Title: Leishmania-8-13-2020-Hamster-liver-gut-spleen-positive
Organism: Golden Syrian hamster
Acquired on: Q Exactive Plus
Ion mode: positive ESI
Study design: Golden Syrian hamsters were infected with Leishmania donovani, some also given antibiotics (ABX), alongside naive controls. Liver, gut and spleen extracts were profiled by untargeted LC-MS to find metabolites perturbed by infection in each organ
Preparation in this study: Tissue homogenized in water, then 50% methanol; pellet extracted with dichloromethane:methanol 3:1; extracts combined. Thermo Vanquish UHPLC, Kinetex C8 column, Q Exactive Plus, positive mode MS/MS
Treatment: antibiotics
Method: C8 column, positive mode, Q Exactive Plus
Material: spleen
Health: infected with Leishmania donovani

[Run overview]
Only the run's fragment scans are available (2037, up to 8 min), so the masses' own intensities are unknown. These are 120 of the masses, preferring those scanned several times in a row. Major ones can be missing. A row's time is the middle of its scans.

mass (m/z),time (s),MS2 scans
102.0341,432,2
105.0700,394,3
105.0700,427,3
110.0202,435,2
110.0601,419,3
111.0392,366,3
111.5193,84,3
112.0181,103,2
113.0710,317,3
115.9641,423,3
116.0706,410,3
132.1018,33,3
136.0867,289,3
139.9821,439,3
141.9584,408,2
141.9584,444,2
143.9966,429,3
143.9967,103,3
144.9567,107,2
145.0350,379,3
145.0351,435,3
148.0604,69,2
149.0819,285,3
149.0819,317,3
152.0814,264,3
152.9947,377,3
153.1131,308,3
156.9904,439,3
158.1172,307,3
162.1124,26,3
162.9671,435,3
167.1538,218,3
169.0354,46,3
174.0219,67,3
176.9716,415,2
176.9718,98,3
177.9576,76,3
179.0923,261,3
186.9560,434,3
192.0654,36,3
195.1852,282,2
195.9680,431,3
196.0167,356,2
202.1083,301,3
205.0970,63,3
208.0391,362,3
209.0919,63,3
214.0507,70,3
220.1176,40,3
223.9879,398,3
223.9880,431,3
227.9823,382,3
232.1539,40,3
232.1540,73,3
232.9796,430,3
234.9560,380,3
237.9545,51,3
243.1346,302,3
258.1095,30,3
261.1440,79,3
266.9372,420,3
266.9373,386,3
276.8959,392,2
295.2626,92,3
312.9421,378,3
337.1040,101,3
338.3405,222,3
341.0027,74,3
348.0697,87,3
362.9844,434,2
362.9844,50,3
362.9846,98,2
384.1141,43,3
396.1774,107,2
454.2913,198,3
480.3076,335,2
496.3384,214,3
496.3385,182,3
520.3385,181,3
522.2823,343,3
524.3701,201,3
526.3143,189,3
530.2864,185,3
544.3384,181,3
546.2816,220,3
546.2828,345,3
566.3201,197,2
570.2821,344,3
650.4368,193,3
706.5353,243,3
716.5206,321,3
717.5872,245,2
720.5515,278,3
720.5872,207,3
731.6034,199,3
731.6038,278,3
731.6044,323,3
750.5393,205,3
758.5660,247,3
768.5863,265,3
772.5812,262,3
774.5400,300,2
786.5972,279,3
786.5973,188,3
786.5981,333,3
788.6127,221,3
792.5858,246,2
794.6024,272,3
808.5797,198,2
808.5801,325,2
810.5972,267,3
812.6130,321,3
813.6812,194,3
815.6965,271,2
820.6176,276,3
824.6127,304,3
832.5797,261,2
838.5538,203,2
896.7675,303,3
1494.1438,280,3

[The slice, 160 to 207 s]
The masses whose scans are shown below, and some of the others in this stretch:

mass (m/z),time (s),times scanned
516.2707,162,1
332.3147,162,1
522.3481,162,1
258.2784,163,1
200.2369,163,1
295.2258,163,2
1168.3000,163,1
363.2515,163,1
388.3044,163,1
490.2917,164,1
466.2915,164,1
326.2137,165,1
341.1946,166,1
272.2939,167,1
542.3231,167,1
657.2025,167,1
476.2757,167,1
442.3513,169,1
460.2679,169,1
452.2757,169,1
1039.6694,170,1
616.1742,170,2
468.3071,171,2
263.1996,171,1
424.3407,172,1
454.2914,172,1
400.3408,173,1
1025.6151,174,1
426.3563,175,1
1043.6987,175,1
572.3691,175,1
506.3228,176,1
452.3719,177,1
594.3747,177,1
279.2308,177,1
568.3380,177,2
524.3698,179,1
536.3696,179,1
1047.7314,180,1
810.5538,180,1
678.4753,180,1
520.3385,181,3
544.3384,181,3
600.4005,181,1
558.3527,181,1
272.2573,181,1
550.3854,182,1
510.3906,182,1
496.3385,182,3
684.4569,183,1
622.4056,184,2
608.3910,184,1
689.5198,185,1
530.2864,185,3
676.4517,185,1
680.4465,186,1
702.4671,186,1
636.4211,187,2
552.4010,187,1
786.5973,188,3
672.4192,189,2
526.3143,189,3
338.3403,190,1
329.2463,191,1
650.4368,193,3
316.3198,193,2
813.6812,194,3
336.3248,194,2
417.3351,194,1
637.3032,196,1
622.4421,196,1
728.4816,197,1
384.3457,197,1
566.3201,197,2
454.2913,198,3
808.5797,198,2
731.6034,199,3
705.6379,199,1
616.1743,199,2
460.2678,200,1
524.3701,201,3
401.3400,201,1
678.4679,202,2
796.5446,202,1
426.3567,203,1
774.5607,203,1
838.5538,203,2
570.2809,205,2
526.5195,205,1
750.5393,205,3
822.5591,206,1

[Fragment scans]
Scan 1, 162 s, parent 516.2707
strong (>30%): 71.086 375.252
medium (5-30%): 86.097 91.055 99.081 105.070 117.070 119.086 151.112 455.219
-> The ion is C25H43NO8P+. Estimated probability 0.92. Class: Glycerophospholipids.
Annotated peaks: 71.086 C5H11+; 86.097 C5H12N+; 91.055 C7H7+; 99.081 C6H11O+; 105.070 C8H9+; 117.070 C9H9+; 119.086 C9H11+; 151.112 C10H15O+; 375.252 C23H35O4+; 455.219 C23H36O7P+ (loss of C2H7NO)

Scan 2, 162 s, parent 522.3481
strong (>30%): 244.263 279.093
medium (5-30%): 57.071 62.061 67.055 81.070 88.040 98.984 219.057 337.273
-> Low-mass fragments fit 88.040 C3H6NO2+, 81.070 C6H9+, 67.055 C5H7+, 62.061 C2H8NO+, 57.071 C4H9+.

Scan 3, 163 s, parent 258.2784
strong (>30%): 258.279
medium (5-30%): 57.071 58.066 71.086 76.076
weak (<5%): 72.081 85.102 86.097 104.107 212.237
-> Likely formula C16H35NO ([M+H]+, ion C16H36NO+). Estimated probability 0.97.
Annotated peaks: 57.071 C4H9+; 58.066 C3H8N+; 71.086 C5H11+; 72.081 C4H10N+; 76.076 C3H10NO+; 85.102 C6H13+; 86.097 C5H12N+; 104.107 C5H14NO+; 212.237 C14H30N+ (loss of C2H6O); 258.279 C16H36NO+ precursor

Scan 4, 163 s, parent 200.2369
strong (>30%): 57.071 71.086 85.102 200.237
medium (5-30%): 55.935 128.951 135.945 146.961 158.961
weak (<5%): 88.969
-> The ion is C13H30N+. Estimated probability 1.00. Class: Organonitrogen compounds.
Annotated peaks: 57.071 C4H9+; 71.086 C5H11+; 85.102 C6H13+; 200.237 C13H30N+ precursor

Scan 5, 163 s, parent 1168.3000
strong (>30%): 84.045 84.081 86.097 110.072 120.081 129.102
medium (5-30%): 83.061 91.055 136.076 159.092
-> Low-mass fragments fit 159.092 C10H11N2+, 120.081 C8H10N+, 110.072 C5H8N3+, 91.055 C7H7+, 86.097 C5H12N+, 84.081 C5H10N+, 84.045 C4H6NO+, 83.061 C4H7N2+. Often a marker: 159.092 (tryptophan immonium), 120.081 (phenylalanine immonium), 110.072 (histidine immonium); isomers are possible.

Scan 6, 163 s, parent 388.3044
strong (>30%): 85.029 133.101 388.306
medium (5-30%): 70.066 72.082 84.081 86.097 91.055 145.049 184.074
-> [M+H]+ of CAR 14:0;O, C21H41NO5 (rule-based lipid annotation).
Annotated peaks: 70.066 C4H8N+; 72.082 C4H10N+; 84.081 C5H10N+; 85.029 C4H5O2+; 86.097 C5H12N+; 91.055 C7H7+; 133.101 C10H13+; 145.049 C6H9O4+; 388.306 C21H42NO5+ precursor

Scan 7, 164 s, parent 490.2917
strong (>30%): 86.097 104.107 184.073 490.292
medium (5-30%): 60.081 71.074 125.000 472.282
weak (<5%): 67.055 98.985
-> Lipid: LPC 16:3 (C24H44NO7P, [M+H]+).
Annotated peaks: 60.081 C3H10N+; 86.097 C5H12N+; 104.107 C5H14NO+; 125.000 C2H6O4P+; 184.073 C5H15NO4P+; 472.282 C24H43NO6P+ (loss of H2O); 490.292 C24H45NO7P+ precursor

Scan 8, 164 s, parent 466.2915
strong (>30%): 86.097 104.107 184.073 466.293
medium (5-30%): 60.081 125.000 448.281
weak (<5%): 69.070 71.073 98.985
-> [M+H]+ of LPC 14:1, C22H44NO7P (rule-based lipid annotation). Double-bond position and branching are not determined.
Annotated peaks: 60.081 C3H10N+; 86.097 C5H12N+; 104.107 C5H14NO+; 125.000 C2H6O4P+; 184.073 C5H15NO4P+; 448.281 C22H43NO6P+ (loss of H2O); 466.293 C22H45NO7P+ precursor

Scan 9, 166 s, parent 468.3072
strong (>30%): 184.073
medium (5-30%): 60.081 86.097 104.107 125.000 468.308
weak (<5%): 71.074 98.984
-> LPC 14:0, C22H46NO7P, [M+H]+; lysophosphatidylcholine by its class-specific fragments.
Annotated peaks: 60.081 C3H10N+; 86.097 C5H12N+; 104.107 C5H14NO+; 125.000 C2H6O4P+; 184.073 C5H15NO4P+; 468.308 C22H47NO7P+ precursor

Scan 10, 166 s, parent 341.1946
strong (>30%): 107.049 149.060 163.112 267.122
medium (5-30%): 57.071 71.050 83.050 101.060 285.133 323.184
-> The ion is C18H29O6+. Estimated probability 1.00. Class: Benzene and substituted derivatives.
Annotated peaks: 57.071 C4H9+; 71.050 C4H7O+; 83.050 C5H7O+; 101.060 C5H9O2+; 107.049 C7H7O+; 149.060 C9H9O2+; 163.112 C11H15O+; 267.122 C14H19O5+ (loss of C4H10O); 285.133 C14H21O6+ (loss of C4H8); 323.184 C18H27O5+ (loss of H2O)

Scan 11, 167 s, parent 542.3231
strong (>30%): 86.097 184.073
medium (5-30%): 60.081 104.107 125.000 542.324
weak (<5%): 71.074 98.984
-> The ion is C26H50NNaO7P+. Another ion of the same compound would help confirm this. Estimated probability 0.92.
Annotated peaks: 60.081 C3H10N+; 86.097 C5H12N+; 104.107 C5H14NO+; 542.324 C26H50NNaO7P+ precursor

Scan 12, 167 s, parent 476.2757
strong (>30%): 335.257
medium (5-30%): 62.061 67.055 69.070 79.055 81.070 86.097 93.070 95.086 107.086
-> The ion is C23H43NO7P+. Estimated probability 1.00. Class: Glycerophospholipids.
Annotated peaks: 62.061 C2H8NO+; 67.055 C5H7+; 69.070 C5H9+; 79.055 C6H7+; 81.070 C6H9+; 86.097 C5H12N+; 93.070 C7H9+; 95.086 C7H11+; 107.086 C8H11+; 335.257 C21H35O3+

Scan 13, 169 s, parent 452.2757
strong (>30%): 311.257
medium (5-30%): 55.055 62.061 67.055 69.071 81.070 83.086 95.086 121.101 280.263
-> The ion is C21H43NO7P+. Estimated probability 1.00. Class: Glycerophospholipids.
Annotated peaks: 55.055 C4H7+; 62.061 C2H8NO+; 67.055 C5H7+; 69.071 C5H9+; 81.070 C6H9+; 83.086 C6H11+; 95.086 C7H11+; 121.101 C9H13+; 280.263 C18H34NO+; 311.257 C19H35O3+

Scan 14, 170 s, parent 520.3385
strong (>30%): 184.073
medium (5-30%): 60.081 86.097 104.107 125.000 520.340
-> Lipid: LPC 18:2 (C26H50NO7P, [M+H]+).
Annotated peaks: 60.081 C3H10N+; 86.097 C5H12N+; 104.107 C5H14NO+; 125.000 C2H6O4P+; 184.073 C5H15NO4P+; 520.340 C26H51NO7P+ precursor

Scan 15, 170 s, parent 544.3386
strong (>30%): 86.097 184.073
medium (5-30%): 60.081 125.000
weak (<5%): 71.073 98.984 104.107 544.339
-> The ion is C26H52NNaO7P+. Estimated probability 0.94. Class: Glycerophospholipids. Another ion of the same compound would help confirm this.
Annotated peaks: 60.081 C3H10N+; 86.097 C5H12N+; 104.107 C5H14NO+; 544.339 C26H52NNaO7P+ precursor

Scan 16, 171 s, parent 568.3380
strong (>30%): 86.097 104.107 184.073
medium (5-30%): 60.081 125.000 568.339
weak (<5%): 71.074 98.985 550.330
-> Lipid: LPC 22:6 (C30H50NO7P, [M+H]+).
Annotated peaks: 60.081 C3H10N+; 86.097 C5H12N+; 104.107 C5H14NO+; 125.000 C2H6O4P+; 184.073 C5H15NO4P+; 568.339 C30H51NO7P+ precursor

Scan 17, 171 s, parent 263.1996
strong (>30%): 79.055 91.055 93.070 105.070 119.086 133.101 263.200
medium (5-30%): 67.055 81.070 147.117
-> The ion is C17H27O2+. Estimated probability 1.00.
Annotated peaks: 67.055 C5H7+; 79.055 C6H7+; 81.070 C6H9+; 91.055 C7H7+; 93.070 C7H9+; 105.070 C8H9+; 119.086 C9H11+; 133.101 C10H13+; 147.117 C11H15+; 263.200 C17H27O2+ precursor

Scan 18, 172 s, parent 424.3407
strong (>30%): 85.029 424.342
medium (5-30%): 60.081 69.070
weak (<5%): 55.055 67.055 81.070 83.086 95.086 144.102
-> The ion is C25H46NO4+. Estimated probability 1.00. Class: Fatty Acyls.
Annotated peaks: 55.055 C4H7+; 60.081 C3H10N+; 69.070 C5H9+; 85.029 C4H5O2+; 424.342 C25H46NO4+ precursor

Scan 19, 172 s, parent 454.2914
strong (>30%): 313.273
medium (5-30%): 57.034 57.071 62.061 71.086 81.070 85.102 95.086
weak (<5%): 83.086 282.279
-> Lipid: LPE 16:0 (C21H44NO7P, [M+H]+).
Annotated peaks: 57.034 C3H5O+; 57.071 C4H9+; 62.061 C2H8NO+; 71.086 C5H11+; 81.070 C6H9+; 83.086 C6H11+; 85.102 C6H13+; 95.086 C7H11+; 282.279 C18H36NO+; 313.273 C19H37O3+

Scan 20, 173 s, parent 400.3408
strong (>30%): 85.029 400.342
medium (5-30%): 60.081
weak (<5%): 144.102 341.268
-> The ion is C23H46NO4+. Estimated probability 1.00. Class: Fatty Acyls.
Annotated peaks: 60.081 C3H10N+; 85.029 C4H5O2+; 400.342 C23H46NO4+ precursor

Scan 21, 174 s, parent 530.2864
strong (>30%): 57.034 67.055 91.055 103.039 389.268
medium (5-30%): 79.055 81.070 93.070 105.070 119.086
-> The ion is C26H45NO8P+. Estimated probability 0.92. Class: Glycerophospholipids.
Annotated peaks: 57.034 C3H5O+; 67.055 C5H7+; 79.055 C6H7+; 81.070 C6H9+; 91.055 C7H7+; 93.070 C7H9+; 103.039 C4H7O3+; 105.070 C8H9+; 119.086 C9H11+; 389.268 C24H37O4+

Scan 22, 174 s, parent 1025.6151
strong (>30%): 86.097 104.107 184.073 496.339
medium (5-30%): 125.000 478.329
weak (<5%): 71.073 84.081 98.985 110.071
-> Low-mass fragments fit 104.107 C5H14NO+, 86.097 C5H12N+. Often a marker: 104.107 (choline); isomers are possible.

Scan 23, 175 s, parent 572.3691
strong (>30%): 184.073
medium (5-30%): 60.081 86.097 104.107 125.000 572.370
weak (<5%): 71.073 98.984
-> Level 3: LPC 22:4 | C30H54NO7P | [M+H]+.
Annotated peaks: 60.081 C3H10N+; 86.097 C5H12N+; 104.107 C5H14NO+; 125.000 C2H6O4P+; 184.073 C5H15NO4P+; 572.370 C30H55NO7P+ precursor

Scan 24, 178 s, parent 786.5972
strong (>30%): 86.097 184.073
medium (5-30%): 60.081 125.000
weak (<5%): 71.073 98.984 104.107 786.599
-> PC 36:2, C44H84NO8P, [M+H]+; phosphatidylcholine by its class-specific fragments.
Annotated peaks: 60.081 C3H10N+; 86.097 C5H12N+; 125.000 C2H6O4P+; 184.073 C5H15NO4P+; 786.599 C44H85NO8P+ precursor

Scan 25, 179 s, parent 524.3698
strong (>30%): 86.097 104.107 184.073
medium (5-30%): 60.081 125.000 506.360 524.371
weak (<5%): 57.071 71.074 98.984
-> Fragments are those of a lysophosphatidylcholine. Mass fits LPC 18:0, C26H54NO7P, as [M+H]+. The spectrum gives chain length, not branching or attachment site.
Annotated peaks: 60.081 C3H10N+; 86.097 C5H12N+; 104.107 C5H14NO+; 125.000 C2H6O4P+; 184.073 C5H15NO4P+; 506.360 C26H53NO6P+ (loss of H2O); 524.371 C26H55NO7P+ precursor

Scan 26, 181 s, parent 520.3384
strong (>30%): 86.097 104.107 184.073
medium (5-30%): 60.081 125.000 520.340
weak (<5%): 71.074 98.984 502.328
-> Fragments are those of a lysophosphatidylcholine. Mass fits LPC 18:2, C26H50NO7P, as [M+H]+. The chain is known only by its carbons and double bonds.
Annotated peaks: 60.081 C3H10N+; 86.097 C5H12N+; 104.107 C5H14NO+; 125.000 C2H6O4P+; 184.073 C5H15NO4P+; 520.340 C26H51NO7P+ precursor

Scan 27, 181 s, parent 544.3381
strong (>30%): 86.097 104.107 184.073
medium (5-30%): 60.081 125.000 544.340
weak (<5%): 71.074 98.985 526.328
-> Lipid: LPC 20:4 (C28H50NO7P, [M+H]+).
Annotated peaks: 60.081 C3H10N+; 86.097 C5H12N+; 104.107 C5H14NO+; 125.000 C2H6O4P+; 184.073 C5H15NO4P+; 544.340 C28H51NO7P+ precursor

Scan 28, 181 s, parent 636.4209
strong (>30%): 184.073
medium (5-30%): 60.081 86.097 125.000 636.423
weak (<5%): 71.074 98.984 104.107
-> The ion is C32H63NO9P+. Estimated probability 0.99. Class: Glycerophospholipids.
Annotated peaks: 60.081 C3H10N+; 86.097 C5H12N+; 125.000 C2H6O4P+; 184.073 C5H15NO4P+; 636.423 C32H63NO9P+ precursor

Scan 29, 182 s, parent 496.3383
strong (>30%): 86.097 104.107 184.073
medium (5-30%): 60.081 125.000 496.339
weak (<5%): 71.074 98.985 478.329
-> [M+H]+ of LPC 16:0, C24H50NO7P (rule-based lipid annotation). Branching and the place of the chain on the backbone are not determined.
Annotated peaks: 60.081 C3H10N+; 86.097 C5H12N+; 104.107 C5H14NO+; 125.000 C2H6O4P+; 184.073 C5H15NO4P+; 478.329 C24H49NO6P+ (loss of H2O); 496.339 C24H51NO7P+ precursor

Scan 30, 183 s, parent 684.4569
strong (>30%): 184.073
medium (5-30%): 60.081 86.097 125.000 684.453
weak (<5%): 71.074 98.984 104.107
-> Best ion formula, uncertain: C37H67NO8P+. Estimated probability 0.72.
Annotated peaks: 60.081 C3H10N+; 86.097 C5H12N+; 125.000 C2H6O4P+; 184.073 C5H15NO4P+

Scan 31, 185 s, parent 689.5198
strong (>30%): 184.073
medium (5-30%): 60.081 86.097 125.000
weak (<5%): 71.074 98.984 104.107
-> Likely formula C37H70NO7P ([M+NH4]+, ion C37H74N2O7P+). Estimated probability 0.75.
Annotated peaks: 60.081 C3H10N+; 86.097 C5H12N+; 125.000 C2H6O4P+; 184.073 C5H15NO4P+

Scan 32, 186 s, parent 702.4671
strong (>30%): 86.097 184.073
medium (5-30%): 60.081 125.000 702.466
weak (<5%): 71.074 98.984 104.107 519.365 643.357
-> Best ion formula, uncertain: C37H69NO9P+.
Annotated peaks: 60.081 C3H10N+; 86.097 C5H12N+; 125.000 C2H6O4P+; 184.073 C5H15NO4P+; 702.466 C37H69NO9P+ precursor

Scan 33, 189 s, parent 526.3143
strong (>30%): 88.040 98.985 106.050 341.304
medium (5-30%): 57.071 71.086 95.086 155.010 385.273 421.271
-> Lipid LPS 18:0 (C24H48NO9P, [M+H]+); chains and positions are not fixed. Estimated probability 0.93.
Annotated peaks: 57.071 C4H9+; 71.086 C5H11+; 88.040 C3H6NO2+; 95.086 C7H11+; 98.985 H4O4P+; 106.050 C3H8NO3+; 155.010 C3H8O5P+; 341.304 C21H41O3+; 385.273 C18H42O6P+; 421.271 C21H42O6P+

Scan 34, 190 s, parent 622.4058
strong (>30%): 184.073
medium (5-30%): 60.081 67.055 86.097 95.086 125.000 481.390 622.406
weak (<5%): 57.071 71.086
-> The ion is C31H61NO9P+. Estimated probability 1.00. Class: Glycerophospholipids.
Annotated peaks: 57.071 C4H9+; 60.081 C3H10N+; 67.055 C5H7+; 71.086 C5H11+; 86.097 C5H12N+; 95.086 C7H11+; 125.000 C2H6O4P+; 184.073 C5H15NO4P+; 481.390 C29H53O5+; 622.406 C31H61NO9P+ precursor

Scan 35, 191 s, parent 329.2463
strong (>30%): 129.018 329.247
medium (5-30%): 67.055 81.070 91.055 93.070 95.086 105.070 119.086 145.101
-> Low-mass fragments fit 145.101 C11H13+, 119.086 C9H11+, 105.070 C8H9+, 95.086 C7H11+, 93.070 C7H9+, 91.055 C7H7+, 81.070 C6H9+, 67.055 C5H7+. Often a marker: 91.055 (benzyl or tropylium); isomers are possible.

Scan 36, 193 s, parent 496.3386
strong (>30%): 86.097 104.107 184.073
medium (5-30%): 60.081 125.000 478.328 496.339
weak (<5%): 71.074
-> lysophosphatidylcholine; LPC 16:0; C24H50NO7P; [M+H]+.
Annotated peaks: 60.081 C3H10N+; 86.097 C5H12N+; 104.107 C5H14NO+; 125.000 C2H6O4P+; 184.073 C5H15NO4P+; 478.328 C24H49NO6P+ (loss of H2O); 496.339 C24H51NO7P+ precursor

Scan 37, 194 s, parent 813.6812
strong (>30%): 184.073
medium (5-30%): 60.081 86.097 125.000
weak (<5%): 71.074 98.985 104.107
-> SM 42:2;O2, C47H93N2O6P, [M+H]+; sphingomyelin by its class-specific fragments. Sum composition; the individual chains are not resolved.
Annotated peaks: 60.081 C3H10N+; 86.097 C5H12N+; 125.000 C2H6O4P+; 184.073 C5H15NO4P+

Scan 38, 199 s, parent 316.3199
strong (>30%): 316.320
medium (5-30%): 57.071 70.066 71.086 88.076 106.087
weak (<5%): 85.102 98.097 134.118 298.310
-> The ion is C19H42NO2+. Estimated probability 1.00.
Annotated peaks: 57.071 C4H9+; 71.086 C5H11+; 85.102 C6H13+; 316.320 C19H42NO2+ precursor

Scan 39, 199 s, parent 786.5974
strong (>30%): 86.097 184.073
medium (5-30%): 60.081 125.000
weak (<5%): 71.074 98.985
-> phosphatidylcholine; PC 36:2; C44H84NO8P; [M+H]+.
Annotated peaks: 60.081 C3H10N+; 86.097 C5H12N+; 125.000 C2H6O4P+; 184.073 C5H15NO4P+

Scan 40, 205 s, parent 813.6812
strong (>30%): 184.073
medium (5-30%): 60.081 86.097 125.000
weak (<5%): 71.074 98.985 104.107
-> [M+H]+ of SM 42:2;O2, C47H93N2O6P (rule-based lipid annotation). Only the total of carbons and double bonds is known.
Annotated peaks: 60.081 C3H10N+; 86.097 C5H12N+; 125.000 C2H6O4P+; 184.073 C5H15NO4P+

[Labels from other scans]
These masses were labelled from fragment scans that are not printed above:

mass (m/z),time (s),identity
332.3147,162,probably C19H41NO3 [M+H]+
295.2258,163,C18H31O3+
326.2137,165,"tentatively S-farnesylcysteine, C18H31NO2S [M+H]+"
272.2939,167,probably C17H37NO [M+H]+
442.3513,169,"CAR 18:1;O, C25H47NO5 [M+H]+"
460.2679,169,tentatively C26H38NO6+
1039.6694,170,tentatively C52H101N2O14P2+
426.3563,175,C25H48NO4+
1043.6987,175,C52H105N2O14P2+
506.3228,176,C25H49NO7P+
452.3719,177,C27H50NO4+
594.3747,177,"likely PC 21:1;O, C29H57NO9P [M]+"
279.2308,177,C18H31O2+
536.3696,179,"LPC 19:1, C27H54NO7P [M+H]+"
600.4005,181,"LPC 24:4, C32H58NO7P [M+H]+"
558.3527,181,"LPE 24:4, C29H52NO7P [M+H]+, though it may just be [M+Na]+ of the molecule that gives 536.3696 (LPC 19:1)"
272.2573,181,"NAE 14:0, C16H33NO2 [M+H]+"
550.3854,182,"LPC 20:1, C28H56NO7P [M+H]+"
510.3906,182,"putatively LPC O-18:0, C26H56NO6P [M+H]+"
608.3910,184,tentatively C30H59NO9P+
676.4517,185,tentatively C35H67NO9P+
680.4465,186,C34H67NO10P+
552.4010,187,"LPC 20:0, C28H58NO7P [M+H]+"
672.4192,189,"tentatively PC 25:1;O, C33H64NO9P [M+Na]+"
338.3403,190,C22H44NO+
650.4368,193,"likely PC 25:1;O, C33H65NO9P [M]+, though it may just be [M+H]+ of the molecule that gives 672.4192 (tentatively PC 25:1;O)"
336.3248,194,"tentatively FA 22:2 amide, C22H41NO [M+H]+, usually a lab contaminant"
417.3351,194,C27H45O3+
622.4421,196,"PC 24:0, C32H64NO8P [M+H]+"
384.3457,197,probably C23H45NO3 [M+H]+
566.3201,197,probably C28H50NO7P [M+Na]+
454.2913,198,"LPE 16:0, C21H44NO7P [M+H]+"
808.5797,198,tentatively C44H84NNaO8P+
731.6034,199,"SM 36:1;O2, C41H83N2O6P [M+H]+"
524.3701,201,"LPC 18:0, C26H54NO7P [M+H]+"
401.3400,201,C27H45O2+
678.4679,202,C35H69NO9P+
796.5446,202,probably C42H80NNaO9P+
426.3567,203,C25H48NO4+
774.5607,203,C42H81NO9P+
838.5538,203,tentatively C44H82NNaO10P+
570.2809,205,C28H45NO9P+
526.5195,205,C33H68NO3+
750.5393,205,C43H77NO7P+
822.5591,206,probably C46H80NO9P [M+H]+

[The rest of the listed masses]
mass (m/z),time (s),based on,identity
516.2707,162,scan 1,C25H43NO8P+
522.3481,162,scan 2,unknown
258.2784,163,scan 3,probably C16H35NO [M+H]+
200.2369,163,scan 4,C13H30N+
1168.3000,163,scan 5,unknown
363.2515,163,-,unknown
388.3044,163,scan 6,"CAR 14:0;O, C21H41NO5 [M+H]+"
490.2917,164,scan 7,"LPC 16:3, C24H44NO7P [M+H]+"
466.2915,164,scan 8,"LPC 14:1, C22H44NO7P [M+H]+"
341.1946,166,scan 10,C18H29O6+
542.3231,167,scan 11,probably C26H50NNaO7P+
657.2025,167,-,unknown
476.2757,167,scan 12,C23H43NO7P+
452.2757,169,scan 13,C21H43NO7P+
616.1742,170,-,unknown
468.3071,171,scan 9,"LPC 14:0, C22H46NO7P [M+H]+"
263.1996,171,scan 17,C17H27O2+
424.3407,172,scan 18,C25H46NO4+
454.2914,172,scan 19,"LPE 16:0, C21H44NO7P [M+H]+"
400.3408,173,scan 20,C23H46NO4+
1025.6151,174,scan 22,unknown
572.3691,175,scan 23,"LPC 22:4, C30H54NO7P [M+H]+"
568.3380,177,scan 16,"LPC 22:6, C30H50NO7P [M+H]+"
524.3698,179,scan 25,"LPC 18:0, C26H54NO7P [M+H]+"
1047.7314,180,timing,probably [2M+H]+ of the molecule that gives 524.3698 (LPC 18:0)
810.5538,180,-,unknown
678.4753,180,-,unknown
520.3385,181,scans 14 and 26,"LPC 18:2, C26H50NO7P [M+H]+"
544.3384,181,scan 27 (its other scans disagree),"LPC 20:4, C28H50NO7P [M+H]+"
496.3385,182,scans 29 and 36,"LPC 16:0, C24H50NO7P [M+H]+"
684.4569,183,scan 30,tentatively C37H67NO8P+
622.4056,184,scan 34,C31H61NO9P+
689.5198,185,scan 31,probably C37H70NO7P [M+NH4]+
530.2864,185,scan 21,C26H45NO8P+
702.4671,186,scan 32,tentatively C37H69NO9P+
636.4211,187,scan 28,C32H63NO9P+
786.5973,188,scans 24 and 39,"PC 36:2, C44H84NO8P [M+H]+"
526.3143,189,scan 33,"LPS 18:0, C24H48NO9P [M+H]+"
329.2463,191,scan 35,unknown
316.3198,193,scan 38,C19H42NO2+
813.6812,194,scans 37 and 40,"SM 42:2;O2, C47H93N2O6P [M+H]+"
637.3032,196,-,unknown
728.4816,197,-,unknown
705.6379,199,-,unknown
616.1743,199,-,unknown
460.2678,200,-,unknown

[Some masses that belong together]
- At 179 s, 2 masses probably come from one molecule, LPC 18:0 (C26H54NO7P): 524.3698 [M+H]+ and 1047.7314 [2M+H]+.